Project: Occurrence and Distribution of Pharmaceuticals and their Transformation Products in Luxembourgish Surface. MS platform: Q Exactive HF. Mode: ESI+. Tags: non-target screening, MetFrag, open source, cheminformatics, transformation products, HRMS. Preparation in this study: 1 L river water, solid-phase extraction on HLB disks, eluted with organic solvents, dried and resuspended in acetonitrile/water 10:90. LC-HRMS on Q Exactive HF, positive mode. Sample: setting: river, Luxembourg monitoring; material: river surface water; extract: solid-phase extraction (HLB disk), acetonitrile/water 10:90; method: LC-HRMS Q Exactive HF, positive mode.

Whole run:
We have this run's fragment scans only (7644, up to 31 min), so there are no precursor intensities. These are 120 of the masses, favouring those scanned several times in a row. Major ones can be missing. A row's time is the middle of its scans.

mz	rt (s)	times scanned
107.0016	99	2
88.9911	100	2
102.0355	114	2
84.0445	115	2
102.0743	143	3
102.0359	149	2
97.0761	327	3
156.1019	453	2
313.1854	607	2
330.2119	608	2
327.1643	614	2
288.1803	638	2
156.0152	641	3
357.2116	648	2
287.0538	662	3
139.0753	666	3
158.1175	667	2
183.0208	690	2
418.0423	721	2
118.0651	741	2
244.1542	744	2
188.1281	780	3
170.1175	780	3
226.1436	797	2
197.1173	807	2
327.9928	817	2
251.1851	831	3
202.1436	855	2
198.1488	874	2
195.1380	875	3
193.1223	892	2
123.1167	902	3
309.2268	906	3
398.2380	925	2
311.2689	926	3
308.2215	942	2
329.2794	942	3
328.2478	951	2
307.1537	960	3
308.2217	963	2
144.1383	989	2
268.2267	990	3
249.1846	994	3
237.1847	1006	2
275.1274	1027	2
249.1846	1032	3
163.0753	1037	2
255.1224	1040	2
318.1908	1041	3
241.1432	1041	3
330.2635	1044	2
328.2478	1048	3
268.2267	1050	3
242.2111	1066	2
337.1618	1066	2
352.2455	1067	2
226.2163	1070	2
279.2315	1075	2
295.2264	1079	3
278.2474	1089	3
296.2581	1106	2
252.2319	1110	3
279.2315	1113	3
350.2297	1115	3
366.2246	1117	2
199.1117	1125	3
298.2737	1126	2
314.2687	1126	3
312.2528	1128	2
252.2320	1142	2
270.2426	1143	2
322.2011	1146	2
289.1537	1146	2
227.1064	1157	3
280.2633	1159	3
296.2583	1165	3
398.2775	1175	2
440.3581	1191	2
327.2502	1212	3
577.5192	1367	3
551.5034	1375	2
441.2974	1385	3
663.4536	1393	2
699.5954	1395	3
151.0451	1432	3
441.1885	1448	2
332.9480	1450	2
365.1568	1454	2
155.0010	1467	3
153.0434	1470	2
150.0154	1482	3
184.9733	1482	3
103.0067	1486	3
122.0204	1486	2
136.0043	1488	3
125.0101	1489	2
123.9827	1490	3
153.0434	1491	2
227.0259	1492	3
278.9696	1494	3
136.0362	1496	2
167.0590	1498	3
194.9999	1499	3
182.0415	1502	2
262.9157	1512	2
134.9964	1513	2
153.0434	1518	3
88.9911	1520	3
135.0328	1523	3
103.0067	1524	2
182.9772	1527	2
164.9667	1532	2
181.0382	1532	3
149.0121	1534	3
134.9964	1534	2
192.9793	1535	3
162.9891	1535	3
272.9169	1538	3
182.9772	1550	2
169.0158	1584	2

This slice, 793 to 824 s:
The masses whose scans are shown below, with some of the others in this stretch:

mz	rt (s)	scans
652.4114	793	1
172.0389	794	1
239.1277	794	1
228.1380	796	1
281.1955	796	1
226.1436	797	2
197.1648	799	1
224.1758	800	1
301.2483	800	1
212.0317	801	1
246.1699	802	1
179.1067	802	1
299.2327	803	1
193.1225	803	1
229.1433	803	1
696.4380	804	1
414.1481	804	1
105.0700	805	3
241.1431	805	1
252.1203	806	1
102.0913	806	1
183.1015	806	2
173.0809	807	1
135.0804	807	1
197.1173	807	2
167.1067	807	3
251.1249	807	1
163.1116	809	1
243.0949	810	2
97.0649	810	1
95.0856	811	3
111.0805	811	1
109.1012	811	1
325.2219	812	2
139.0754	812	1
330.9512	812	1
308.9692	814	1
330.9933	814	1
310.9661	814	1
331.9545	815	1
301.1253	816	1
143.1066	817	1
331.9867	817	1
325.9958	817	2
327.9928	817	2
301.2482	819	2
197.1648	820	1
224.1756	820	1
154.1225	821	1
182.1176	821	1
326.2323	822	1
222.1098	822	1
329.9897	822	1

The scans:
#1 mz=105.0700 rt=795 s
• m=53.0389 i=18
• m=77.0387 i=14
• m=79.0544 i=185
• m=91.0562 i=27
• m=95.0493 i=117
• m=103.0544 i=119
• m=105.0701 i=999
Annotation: Ion formula C8H9+; adduct and structure open.

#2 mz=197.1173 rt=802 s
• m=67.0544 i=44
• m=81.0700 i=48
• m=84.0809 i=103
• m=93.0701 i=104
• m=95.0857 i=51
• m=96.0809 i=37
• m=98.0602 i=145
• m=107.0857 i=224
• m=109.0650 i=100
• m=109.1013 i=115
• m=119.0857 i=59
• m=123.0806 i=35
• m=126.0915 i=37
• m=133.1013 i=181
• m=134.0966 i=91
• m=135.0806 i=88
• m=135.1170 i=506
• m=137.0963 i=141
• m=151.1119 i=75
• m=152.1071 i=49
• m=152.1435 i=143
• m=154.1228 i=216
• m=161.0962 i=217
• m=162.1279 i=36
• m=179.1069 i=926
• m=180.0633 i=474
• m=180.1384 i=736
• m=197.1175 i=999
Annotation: Losses from the precursor: H2O to 179.1069, 2 H2O to 161.0962, C2H4O2 to 137.0963, CH2O2 + H2O to 133.1013. Low-mass fragments fit 152.1071 C9H14NO+, 151.1119 C10H15O+, 137.0963 C9H13O+, 135.1170 C10H15+, 135.0806 C9H11O+, 134.0966 C9H12N+, 133.1013 C10H13+, 119.0857 C9H11+, 109.1013 C8H13+, 109.0650 C7H9O+, 107.0857 C8H11+, 95.0857 C7H11+, 93.0701 C7H9+, 81.0700 C6H9+.

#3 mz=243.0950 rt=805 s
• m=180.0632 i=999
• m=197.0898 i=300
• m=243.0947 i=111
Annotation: [M+H]+ of C8H13F3N2O3; best candidate, uncertain: N(6)-trifluoroacetyl-lysine, NC(CCCCNC(=O)C(F)(F)F)C(=O)O. (p = 0.64).
Annotated peaks:
  m/z 180.0632 C7H9F3NO+ loss of CH5NO2
  m/z 197.0898 C7H12F3N2O+ loss of CH2O2
  m/z 243.0947 C8H14F3N2O3+ precursor
Candidates for C8H13F3N2O3 [M+H]+, with the chance of each:
  N(6)-trifluoroacetyl-lysine, NC(CCCCNC(=O)C(F)(F)F)C(=O)O 0.64
  not listed 0.36

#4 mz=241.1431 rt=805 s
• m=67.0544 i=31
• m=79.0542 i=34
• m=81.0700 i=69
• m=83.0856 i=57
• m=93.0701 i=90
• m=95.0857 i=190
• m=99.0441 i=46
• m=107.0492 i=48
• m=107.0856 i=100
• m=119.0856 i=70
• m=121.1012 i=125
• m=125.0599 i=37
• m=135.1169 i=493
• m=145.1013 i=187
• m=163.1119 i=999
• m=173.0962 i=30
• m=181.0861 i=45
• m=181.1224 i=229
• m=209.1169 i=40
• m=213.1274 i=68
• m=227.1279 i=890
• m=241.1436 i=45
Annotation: Likely formula C13H20O4 ([M+H]+, ion C13H21O4+). (p = 0.98).
Annotated peaks:
  m/z 81.0700 C6H9+
  m/z 83.0856 C6H11+
  m/z 93.0701 C7H9+
  m/z 95.0857 C7H11+
  m/z 99.0441 C5H7O2+
  m/z 107.0492 C7H7O+
  m/z 107.0856 C8H11+
  m/z 119.0856 C9H11+
  m/z 121.1012 C9H13+
  m/z 135.1169 C10H15+
  m/z 145.1013 C11H13+
  m/z 163.1119 C11H15O+ loss of C2H6O3
  m/z 181.0861 C10H13O3+ loss of C3H8O
  m/z 181.1224 C11H17O2+ loss of C2H4O2
  m/z 227.1279 C12H19O4+ loss of CH2
  m/z 241.1436 C13H21O4+ precursor

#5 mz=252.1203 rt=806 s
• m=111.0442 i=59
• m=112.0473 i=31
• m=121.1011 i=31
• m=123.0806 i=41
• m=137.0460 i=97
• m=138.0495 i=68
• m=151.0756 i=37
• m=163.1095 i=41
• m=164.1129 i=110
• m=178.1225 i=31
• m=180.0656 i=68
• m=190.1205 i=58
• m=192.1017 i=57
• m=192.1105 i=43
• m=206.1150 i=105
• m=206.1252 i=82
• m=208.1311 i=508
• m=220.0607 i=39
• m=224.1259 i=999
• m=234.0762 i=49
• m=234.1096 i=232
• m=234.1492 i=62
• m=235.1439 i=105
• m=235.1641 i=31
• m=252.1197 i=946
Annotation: Likely formula C11H19NO4 ([M+Na]+, ion C11H19NNaO4+). (p = 0.95).
Annotated peaks:
  m/z 111.0442 C6H7O2+
  m/z 123.0806 C8H11O+
  m/z 163.1095 C9H16NaO+ loss of C2H3NO3
  m/z 190.1205 C10H17NNaO+ loss of CH2O3
  m/z 192.1017 C11H14NO2+
  m/z 206.1150 C10H17NNaO2+ loss of CH2O2
  m/z 208.1311 C10H19NNaO2+ loss of CO2
  m/z 224.1259 C10H19NNaO3+ loss of CO
  m/z 234.1096 C11H17NNaO3+ loss of H2O
  m/z 252.1197 C11H19NNaO4+ precursor

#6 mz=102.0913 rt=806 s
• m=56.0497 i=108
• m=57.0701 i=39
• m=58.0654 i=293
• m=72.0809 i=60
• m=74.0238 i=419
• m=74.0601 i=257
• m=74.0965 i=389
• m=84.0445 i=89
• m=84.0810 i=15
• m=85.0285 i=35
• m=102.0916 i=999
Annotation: Ion formula C5H12NO+; adduct and structure open. (p = 1.00).
Annotated peaks:
  m/z 56.0497 C3H6N+ loss of C2H6O
  m/z 57.0701 C4H9+ loss of CH3NO
  m/z 58.0654 C3H8N+ loss of C2H4O
  m/z 72.0809 C4H10N+ loss of CH2O
  m/z 74.0601 C3H8NO+ loss of C2H4
  m/z 74.0965 C4H12N+ loss of CO
  m/z 102.0916 C5H12NO+ precursor

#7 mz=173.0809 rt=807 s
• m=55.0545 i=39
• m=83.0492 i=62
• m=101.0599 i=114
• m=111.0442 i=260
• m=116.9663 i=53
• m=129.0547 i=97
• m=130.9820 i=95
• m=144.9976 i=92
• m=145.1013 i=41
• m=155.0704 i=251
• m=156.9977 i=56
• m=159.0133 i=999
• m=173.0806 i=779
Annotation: Ion formula C8H13O4+; adduct and structure open. May be an in-source fragment.

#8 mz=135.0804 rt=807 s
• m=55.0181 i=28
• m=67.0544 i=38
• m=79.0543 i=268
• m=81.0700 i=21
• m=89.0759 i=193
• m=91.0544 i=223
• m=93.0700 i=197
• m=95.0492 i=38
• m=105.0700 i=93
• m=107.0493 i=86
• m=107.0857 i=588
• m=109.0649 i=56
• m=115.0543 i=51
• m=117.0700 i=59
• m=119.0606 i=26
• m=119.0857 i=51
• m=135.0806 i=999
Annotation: Ion formula C9H11O+; adduct and structure open. (p = 1.00).
Annotated peaks:
  m/z 55.0181 C3H3O+ loss of C6H8
  m/z 67.0544 C5H7+ loss of C4H4O
  m/z 79.0543 C6H7+ loss of C3H4O
  m/z 91.0544 C7H7+ loss of C2H4O
  m/z 93.0700 C7H9+ loss of C2H2O
  m/z 95.0492 C6H7O+ loss of C3H4
  m/z 105.0700 C8H9+ loss of CH2O
  m/z 107.0493 C7H7O+ loss of C2H4
  m/z 107.0857 C8H11+ loss of CO
  m/z 109.0649 C7H9O+ loss of C2H2
  m/z 117.0700 C9H9+ loss of H2O
  m/z 135.0806 C9H11O+ precursor

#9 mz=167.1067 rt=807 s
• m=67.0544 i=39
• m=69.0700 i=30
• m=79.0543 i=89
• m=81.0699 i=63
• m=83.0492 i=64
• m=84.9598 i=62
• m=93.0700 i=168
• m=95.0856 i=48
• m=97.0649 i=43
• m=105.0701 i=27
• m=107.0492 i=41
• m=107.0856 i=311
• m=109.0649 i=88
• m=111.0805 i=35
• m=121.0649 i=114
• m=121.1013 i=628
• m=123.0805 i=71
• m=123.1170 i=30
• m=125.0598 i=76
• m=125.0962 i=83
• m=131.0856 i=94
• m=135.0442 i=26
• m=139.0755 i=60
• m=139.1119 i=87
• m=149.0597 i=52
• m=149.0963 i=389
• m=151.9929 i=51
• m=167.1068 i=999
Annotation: Ion formula C10H15O2+; adduct and structure open. (p = 1.00).
Annotated peaks:
  m/z 67.0544 C5H7+
  m/z 69.0700 C5H9+ loss of C5H6O2
  m/z 79.0543 C6H7+ loss of C4H8O2
  m/z 81.0699 C6H9+ loss of C4H6O2
  m/z 83.0492 C5H7O+ loss of C5H8O
  m/z 93.0700 C7H9+ loss of C3H6O2
  m/z 95.0856 C7H11+ loss of C3H4O2
  m/z 97.0649 C6H9O+ loss of C4H6O
  m/z 105.0701 C8H9+ loss of C2H6O2
  m/z 107.0492 C7H7O+ loss of C3H8O
  m/z 107.0856 C8H11+ loss of C2H4O2
  m/z 109.0649 C7H9O+ loss of C3H6O
  m/z 111.0805 C7H11O+ loss of C3H4O
  m/z 121.0649 C8H9O+ loss of C2H6O
  m/z 121.1013 C9H13+ loss of CH2O2
  m/z 123.0805 C8H11O+ loss of C2H4O
  m/z 123.1170 C9H15+ loss of CO2
  m/z 125.0598 C7H9O2+ loss of C3H6
  m/z 125.0962 C8H13O+ loss of C2H2O
  m/z 131.0856 C10H11+ loss of 2 H2O
  m/z 139.0755 C8H11O2+ loss of C2H4
  m/z 139.1119 C9H15O+ loss of CO
  m/z 149.0963 C10H13O+ loss of H2O
  m/z 167.1068 C10H15O2+ precursor

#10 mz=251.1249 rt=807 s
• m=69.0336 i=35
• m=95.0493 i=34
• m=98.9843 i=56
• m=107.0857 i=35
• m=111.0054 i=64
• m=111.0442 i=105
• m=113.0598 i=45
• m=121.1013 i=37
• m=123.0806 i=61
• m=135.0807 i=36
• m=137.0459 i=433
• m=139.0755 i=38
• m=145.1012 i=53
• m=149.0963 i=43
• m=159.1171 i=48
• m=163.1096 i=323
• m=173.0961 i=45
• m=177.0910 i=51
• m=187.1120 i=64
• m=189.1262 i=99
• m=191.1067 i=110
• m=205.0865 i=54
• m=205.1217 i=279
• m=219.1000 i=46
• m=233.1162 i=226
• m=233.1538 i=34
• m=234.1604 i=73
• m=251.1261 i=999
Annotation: Likely formula C12H20O4 ([M+Na]+, ion C12H20NaO4+). (p = 0.76).
Annotated peaks:
  m/z 69.0336 C4H5O+
  m/z 95.0493 C6H7O+
  m/z 107.0857 C8H11+
  m/z 111.0054 C3H4NaO3+
  m/z 111.0442 C6H7O2+
  m/z 113.0598 C6H9O2+
  m/z 121.1013 C9H13+
  m/z 123.0806 C8H11O+
  m/z 135.0807 C9H11O+
  m/z 139.0755 C8H11O2+
  m/z 145.1012 C11H13+
  m/z 149.0963 C10H13O+
  m/z 159.1171 C12H15+
  m/z 163.1096 C9H16NaO+ loss of C3H4O3
  m/z 173.0961 C12H13O+
  m/z 177.0910 C11H13O2+
  m/z 189.1262 C11H18NaO+ loss of CH2O3
  m/z 191.1067 C12H15O2+
  m/z 219.1000 C11H16NaO3+ loss of CH4O
  m/z 233.1162 C12H18NaO3+ loss of H2O
  m/z 251.1261 C12H20NaO4+ precursor

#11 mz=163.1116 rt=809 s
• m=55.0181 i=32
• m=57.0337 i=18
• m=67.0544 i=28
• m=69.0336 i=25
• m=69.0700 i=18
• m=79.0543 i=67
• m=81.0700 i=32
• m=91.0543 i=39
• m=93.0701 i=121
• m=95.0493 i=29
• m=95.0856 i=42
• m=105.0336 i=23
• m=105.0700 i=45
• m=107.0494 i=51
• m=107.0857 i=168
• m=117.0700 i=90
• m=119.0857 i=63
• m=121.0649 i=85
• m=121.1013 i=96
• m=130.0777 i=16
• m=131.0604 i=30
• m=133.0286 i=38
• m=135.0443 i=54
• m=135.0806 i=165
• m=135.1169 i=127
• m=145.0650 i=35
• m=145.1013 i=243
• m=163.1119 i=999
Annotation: Ion formula C11H15O+; adduct and structure open. (p = 1.00).
Annotated peaks:
  m/z 55.0181 C3H3O+
  m/z 57.0337 C3H5O+
  m/z 67.0544 C5H7+ loss of C6H8O
  m/z 69.0336 C4H5O+ loss of C7H10
  m/z 69.0700 C5H9+ loss of C6H6O
  m/z 79.0543 C6H7+ loss of C5H8O
  m/z 81.0700 C6H9+ loss of C5H6O
  m/z 91.0543 C7H7+ loss of C4H8O
  m/z 93.0701 C7H9+ loss of C4H6O
  m/z 95.0493 C6H7O+ loss of C5H8
  m/z 95.0856 C7H11+ loss of C4H4O
  m/z 105.0336 C7H5O+ loss of C4H10
  m/z 105.0700 C8H9+ loss of C3H6O
  m/z 107.0494 C7H7O+ loss of C4H8
  m/z 107.0857 C8H11+ loss of C3H4O
  m/z 117.0700 C9H9+ loss of C2H6O
  m/z 119.0857 C9H11+ loss of C2H4O
  m/z 121.0649 C8H9O+ loss of C3H6
  m/z 121.1013 C9H13+ loss of C2H2O
  m/z 135.0806 C9H11O+ loss of C2H4
  m/z 135.1169 C10H15+ loss of CO
  m/z 145.1013 C11H13+ loss of H2O
  m/z 163.1119 C11H15O+ precursor

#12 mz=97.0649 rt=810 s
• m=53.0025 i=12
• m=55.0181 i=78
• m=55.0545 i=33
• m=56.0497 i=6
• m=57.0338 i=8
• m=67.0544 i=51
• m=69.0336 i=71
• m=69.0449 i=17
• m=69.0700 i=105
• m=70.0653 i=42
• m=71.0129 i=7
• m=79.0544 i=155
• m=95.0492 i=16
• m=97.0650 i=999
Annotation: Losses from the precursor: H2O to 79.0544, CO to 69.0700, C2H4 to 69.0336, C3H6 to 55.0181. Low-mass fragments fit 95.0492 C6H7O+, 79.0544 C6H7+, 69.0700 C5H9+, 69.0449 C3H5N2+, 69.0336 C4H5O+, 67.0544 C5H7+, 57.0338 C3H5O+, 55.0545 C4H7+, 55.0181 C3H3O+.

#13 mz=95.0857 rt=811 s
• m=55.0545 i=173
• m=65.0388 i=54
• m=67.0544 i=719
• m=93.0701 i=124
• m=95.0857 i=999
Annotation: Ion formula C7H11+; adduct and structure open. (p = 1.00).
Annotated peaks:
  m/z 55.0545 C4H7+ loss of C3H4
  m/z 65.0388 C5H5+ loss of C2H6
  m/z 67.0544 C5H7+ loss of C2H4
  m/z 95.0857 C7H11+ precursor

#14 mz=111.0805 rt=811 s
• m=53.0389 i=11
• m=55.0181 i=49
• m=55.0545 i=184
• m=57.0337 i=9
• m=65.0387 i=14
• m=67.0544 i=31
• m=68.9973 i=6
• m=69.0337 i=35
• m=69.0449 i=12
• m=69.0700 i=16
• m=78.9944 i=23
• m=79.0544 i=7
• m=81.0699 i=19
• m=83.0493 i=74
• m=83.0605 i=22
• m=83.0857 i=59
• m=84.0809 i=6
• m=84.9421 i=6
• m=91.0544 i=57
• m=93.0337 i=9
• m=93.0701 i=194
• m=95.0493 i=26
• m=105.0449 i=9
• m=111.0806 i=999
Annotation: Ion formula C7H11O+; adduct and structure open. (p = 1.00).
Annotated peaks:
  m/z 53.0389 C4H5+ loss of C3H6O
  m/z 55.0181 C3H3O+ loss of C4H8
  m/z 55.0545 C4H7+ loss of C3H4O
  m/z 57.0337 C3H5O+ loss of C4H6
  m/z 65.0387 C5H5+ loss of C2H6O
  m/z 67.0544 C5H7+ loss of C2H4O
  m/z 69.0337 C4H5O+ loss of C3H6
  m/z 69.0700 C5H9+ loss of C2H2O
  m/z 81.0699 C6H9+ loss of CH2O
  m/z 83.0493 C5H7O+ loss of C2H4
  m/z 83.0857 C6H11+ loss of CO
  m/z 93.0701 C7H9+ loss of H2O
  m/z 95.0493 C6H7O+ loss of CH4
  m/z 111.0806 C7H11O+ precursor

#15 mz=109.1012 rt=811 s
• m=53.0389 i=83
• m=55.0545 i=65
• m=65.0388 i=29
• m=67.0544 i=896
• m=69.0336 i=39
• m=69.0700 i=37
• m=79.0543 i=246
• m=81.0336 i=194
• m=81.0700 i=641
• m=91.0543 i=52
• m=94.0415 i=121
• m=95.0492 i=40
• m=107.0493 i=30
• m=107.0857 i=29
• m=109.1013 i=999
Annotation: Ion formula C8H13+; adduct and structure open. (p = 1.00).
Annotated peaks:
  m/z 53.0389 C4H5+ loss of C4H8
  m/z 55.0545 C4H7+ loss of C4H6
  m/z 67.0544 C5H7+ loss of C3H6
  m/z 69.0700 C5H9+ loss of C3H4
  m/z 79.0543 C6H7+ loss of C2H6
  m/z 81.0700 C6H9+ loss of C2H4
  m/z 109.1013 C8H13+ precursor

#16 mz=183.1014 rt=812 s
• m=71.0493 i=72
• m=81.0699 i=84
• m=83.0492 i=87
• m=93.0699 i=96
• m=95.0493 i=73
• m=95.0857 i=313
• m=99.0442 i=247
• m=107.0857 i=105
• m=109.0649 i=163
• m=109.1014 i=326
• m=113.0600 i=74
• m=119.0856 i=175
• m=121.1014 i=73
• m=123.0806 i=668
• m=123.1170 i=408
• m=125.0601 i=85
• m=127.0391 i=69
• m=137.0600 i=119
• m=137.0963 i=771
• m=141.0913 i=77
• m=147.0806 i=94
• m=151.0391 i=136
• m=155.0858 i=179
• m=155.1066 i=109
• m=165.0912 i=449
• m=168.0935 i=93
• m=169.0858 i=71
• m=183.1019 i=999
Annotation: Likely formula C10H14O3 ([M+H]+, ion C10H15O3+). (p = 0.81).
Annotated peaks:
  m/z 71.0493 C4H7O+
  m/z 81.0699 C6H9+
  m/z 83.0492 C5H7O+
  m/z 93.0699 C7H9+ loss of C3H6O3
  m/z 95.0493 C6H7O+ loss of C4H8O2
  m/z 95.0857 C7H11+ loss of C3H4O3
  m/z 99.0442 C5H7O2+ loss of C5H8O
  m/z 107.0857 C8H11+ loss of C2H4O3
  m/z 109.0649 C7H9O+ loss of C3H6O2
  m/z 109.1014 C8H13+ loss of C2H2O3
  m/z 113.0600 C6H9O2+ loss of C4H6O
  m/z 119.0856 C9H11+ loss of CH2O2 + H2O
  m/z 121.1014 C9H13+ loss of CH2O3
  m/z 123.0806 C8H11O+ loss of C2H4O2
  m/z 125.0601 C7H9O2+ loss of C3H6O
  m/z 127.0391 C6H7O3+ loss of C4H8
  m/z 137.0600 C8H9O2+ loss of C2H6O
  m/z 137.0963 C9H13O+ loss of CH2O2
  m/z 141.0913 C8H13O2+ loss of C2H2O
  m/z 147.0806 C10H11O+ loss of 2 H2O
  m/z 155.1066 C9H15O2+ loss of CO
  m/z 165.0912 C10H13O2+ loss of H2O
  m/z 169.0858 C9H13O3+ loss of CH2
  m/z 183.1019 C10H15O3+ precursor

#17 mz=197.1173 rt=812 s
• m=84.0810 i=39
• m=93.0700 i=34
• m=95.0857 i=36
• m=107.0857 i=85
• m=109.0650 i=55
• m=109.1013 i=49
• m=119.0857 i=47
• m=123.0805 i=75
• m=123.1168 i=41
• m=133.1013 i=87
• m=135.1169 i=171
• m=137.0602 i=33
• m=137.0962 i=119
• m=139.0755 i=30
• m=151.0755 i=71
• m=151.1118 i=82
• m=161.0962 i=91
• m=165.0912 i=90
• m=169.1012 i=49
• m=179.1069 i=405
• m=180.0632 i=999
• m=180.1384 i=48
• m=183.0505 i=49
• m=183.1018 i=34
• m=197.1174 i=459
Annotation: Likely formula C11H16O3 ([M+H]+, ion C11H17O3+).

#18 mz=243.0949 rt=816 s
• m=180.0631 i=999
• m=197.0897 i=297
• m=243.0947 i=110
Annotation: [M+H]+ of C8H13F3N2O3; best candidate, uncertain: N(6)-trifluoroacetyl-lysine, NC(CCCCNC(=O)C(F)(F)F)C(=O)O. (p = 0.64).
Annotated peaks:
  m/z 180.0631 C7H9F3NO+ loss of CH5NO2
  m/z 197.0897 C7H12F3N2O+ loss of CH2O2
  m/z 243.0947 C8H14F3N2O3+ precursor
Candidates for C8H13F3N2O3 [M+H]+, with the chance of each:
  N(6)-trifluoroacetyl-lysine, NC(CCCCNC(=O)C(F)(F)F)C(=O)O 0.64
  not listed 0.36

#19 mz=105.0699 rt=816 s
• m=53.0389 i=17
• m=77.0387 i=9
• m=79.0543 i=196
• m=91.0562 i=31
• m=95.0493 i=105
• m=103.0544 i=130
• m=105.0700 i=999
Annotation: Ion formula C8H9+; adduct and structure open.

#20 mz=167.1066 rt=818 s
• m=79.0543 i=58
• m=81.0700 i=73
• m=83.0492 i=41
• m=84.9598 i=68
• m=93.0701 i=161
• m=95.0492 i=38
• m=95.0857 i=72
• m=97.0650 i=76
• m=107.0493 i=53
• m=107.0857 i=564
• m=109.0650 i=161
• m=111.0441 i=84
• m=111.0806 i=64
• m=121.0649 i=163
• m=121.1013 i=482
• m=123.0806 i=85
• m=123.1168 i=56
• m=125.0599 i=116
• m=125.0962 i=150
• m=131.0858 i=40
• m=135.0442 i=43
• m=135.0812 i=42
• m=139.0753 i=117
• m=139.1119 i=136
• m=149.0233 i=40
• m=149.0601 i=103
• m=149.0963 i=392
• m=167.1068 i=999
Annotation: Ion formula C10H15O2+; adduct and structure open. (p = 1.00).
Annotated peaks:
  m/z 79.0543 C6H7+ loss of C4H8O2
  m/z 81.0700 C6H9+ loss of C4H6O2
  m/z 83.0492 C5H7O+ loss of C5H8O
  m/z 93.0701 C7H9+ loss of C3H6O2
  m/z 95.0492 C6H7O+ loss of C4H8O
  m/z 95.0857 C7H11+ loss of C3H4O2
  m/z 97.0650 C6H9O+ loss of C4H6O
  m/z 107.0493 C7H7O+ loss of C3H8O
  m/z 107.0857 C8H11+ loss of C2H4O2
  m/z 109.0650 C7H9O+ loss of C3H6O
  m/z 111.0441 C6H7O2+ loss of C4H8
  m/z 111.0806 C7H11O+ loss of C3H4O
  m/z 121.0649 C8H9O+ loss of C2H6O
  m/z 121.1013 C9H13+ loss of CH2O2
  m/z 123.0806 C8H11O+ loss of C2H4O
  m/z 123.1168 C9H15+ loss of CO2
  m/z 125.0599 C7H9O2+ loss of C3H6
  m/z 125.0962 C8H13O+ loss of C2H2O
  m/z 131.0858 C10H11+ loss of 2 H2O
  m/z 135.0812 C9H11O+ loss of CH4O
  m/z 139.0753 C8H11O2+ loss of C2H4
  m/z 139.1119 C9H15O+ loss of CO
  m/z 149.0963 C10H13O+ loss of H2O
  m/z 167.1068 C10H15O2+ precursor

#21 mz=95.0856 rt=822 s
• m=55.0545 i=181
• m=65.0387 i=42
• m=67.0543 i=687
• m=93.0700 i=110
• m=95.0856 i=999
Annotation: Ion formula C7H11+; adduct and structure open. (p = 1.00).
Annotated peaks:
  m/z 55.0545 C4H7+ loss of C3H4
  m/z 65.0387 C5H5+ loss of C2H6
  m/z 67.0543 C5H7+ loss of C2H4
  m/z 95.0856 C7H11+ precursor

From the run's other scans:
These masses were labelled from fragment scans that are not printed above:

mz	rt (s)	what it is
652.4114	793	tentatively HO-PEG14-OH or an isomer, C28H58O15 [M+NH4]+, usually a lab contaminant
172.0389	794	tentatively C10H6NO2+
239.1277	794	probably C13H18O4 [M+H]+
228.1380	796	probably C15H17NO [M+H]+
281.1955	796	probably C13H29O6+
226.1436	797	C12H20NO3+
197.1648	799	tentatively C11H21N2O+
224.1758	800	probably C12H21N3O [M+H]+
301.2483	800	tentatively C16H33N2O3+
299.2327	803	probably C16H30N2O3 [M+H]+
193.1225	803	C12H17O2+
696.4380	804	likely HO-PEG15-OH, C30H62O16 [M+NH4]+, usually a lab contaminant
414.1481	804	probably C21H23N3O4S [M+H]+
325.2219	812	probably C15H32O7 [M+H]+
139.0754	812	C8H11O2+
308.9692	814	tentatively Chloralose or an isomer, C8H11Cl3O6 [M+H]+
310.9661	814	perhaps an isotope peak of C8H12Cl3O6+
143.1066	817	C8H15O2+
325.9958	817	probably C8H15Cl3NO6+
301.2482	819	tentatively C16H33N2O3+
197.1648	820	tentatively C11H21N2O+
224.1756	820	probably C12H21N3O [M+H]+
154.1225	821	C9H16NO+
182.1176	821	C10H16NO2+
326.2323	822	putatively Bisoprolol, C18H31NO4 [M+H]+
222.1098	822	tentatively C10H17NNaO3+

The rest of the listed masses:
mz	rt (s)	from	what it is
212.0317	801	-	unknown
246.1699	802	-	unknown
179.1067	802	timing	probably [M+H-H2O]+ of the molecule that gives 197.1173 (C11H16O3)
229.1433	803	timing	probably [M+H]+ of the molecule that gives 251.1249 (C12H20O4)
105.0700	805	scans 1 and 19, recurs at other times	probably C8H9+ (perhaps background, or a peak's tail)
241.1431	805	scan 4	probably C13H20O4 [M+H]+
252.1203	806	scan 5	probably C11H19NO4 [M+Na]+
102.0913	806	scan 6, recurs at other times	C5H12NO+ (perhaps background, or a peak's tail)
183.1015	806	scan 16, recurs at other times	probably C10H14O3 [M+H]+ (perhaps background, or a peak's tail)
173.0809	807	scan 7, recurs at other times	probably C8H13O4+ (perhaps background, or a peak's tail)
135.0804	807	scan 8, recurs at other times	C9H11O+ (perhaps background, or a peak's tail)
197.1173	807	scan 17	probably C11H16O3 [M+H]+
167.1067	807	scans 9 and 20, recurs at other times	C10H15O2+ (perhaps background, or a peak's tail)
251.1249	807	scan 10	probably C12H20O4 [M+Na]+
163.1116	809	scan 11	C11H15O+
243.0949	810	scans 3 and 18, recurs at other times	tentatively N(6)-trifluoroacetyl-lysine, C8H13F3N2O3 [M+H]+ (perhaps background, or a peak's tail)
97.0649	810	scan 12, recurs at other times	unknown (perhaps background, or a peak's tail)
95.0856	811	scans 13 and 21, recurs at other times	C7H11+ (perhaps background, or a peak's tail)
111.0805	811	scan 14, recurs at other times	C7H11O+ (perhaps background, or a peak's tail)
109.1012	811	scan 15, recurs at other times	C8H13+ (perhaps background, or a peak's tail)
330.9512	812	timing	probably [M+Na]+ of the molecule that gives 308.9692 (tentatively Chloralose or an isomer)
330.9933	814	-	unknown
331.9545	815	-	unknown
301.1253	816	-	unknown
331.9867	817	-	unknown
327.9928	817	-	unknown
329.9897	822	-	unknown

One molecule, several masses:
- At 807 s, 2 masses probably come from one molecule, C11H16O3: 197.1173 [M+H]+ and 179.1067 [M+H-H2O]+.
- At 807 s, 2 masses probably come from one molecule, C12H20O4: 251.1249 [M+Na]+ and 229.1433 [M+H]+.
- At 814 s, 2 masses probably come from one molecule, tentatively Chloralose or an isomer (C8H11Cl3O6): 308.9692 [M+H]+ and 330.9512 [M+Na]+.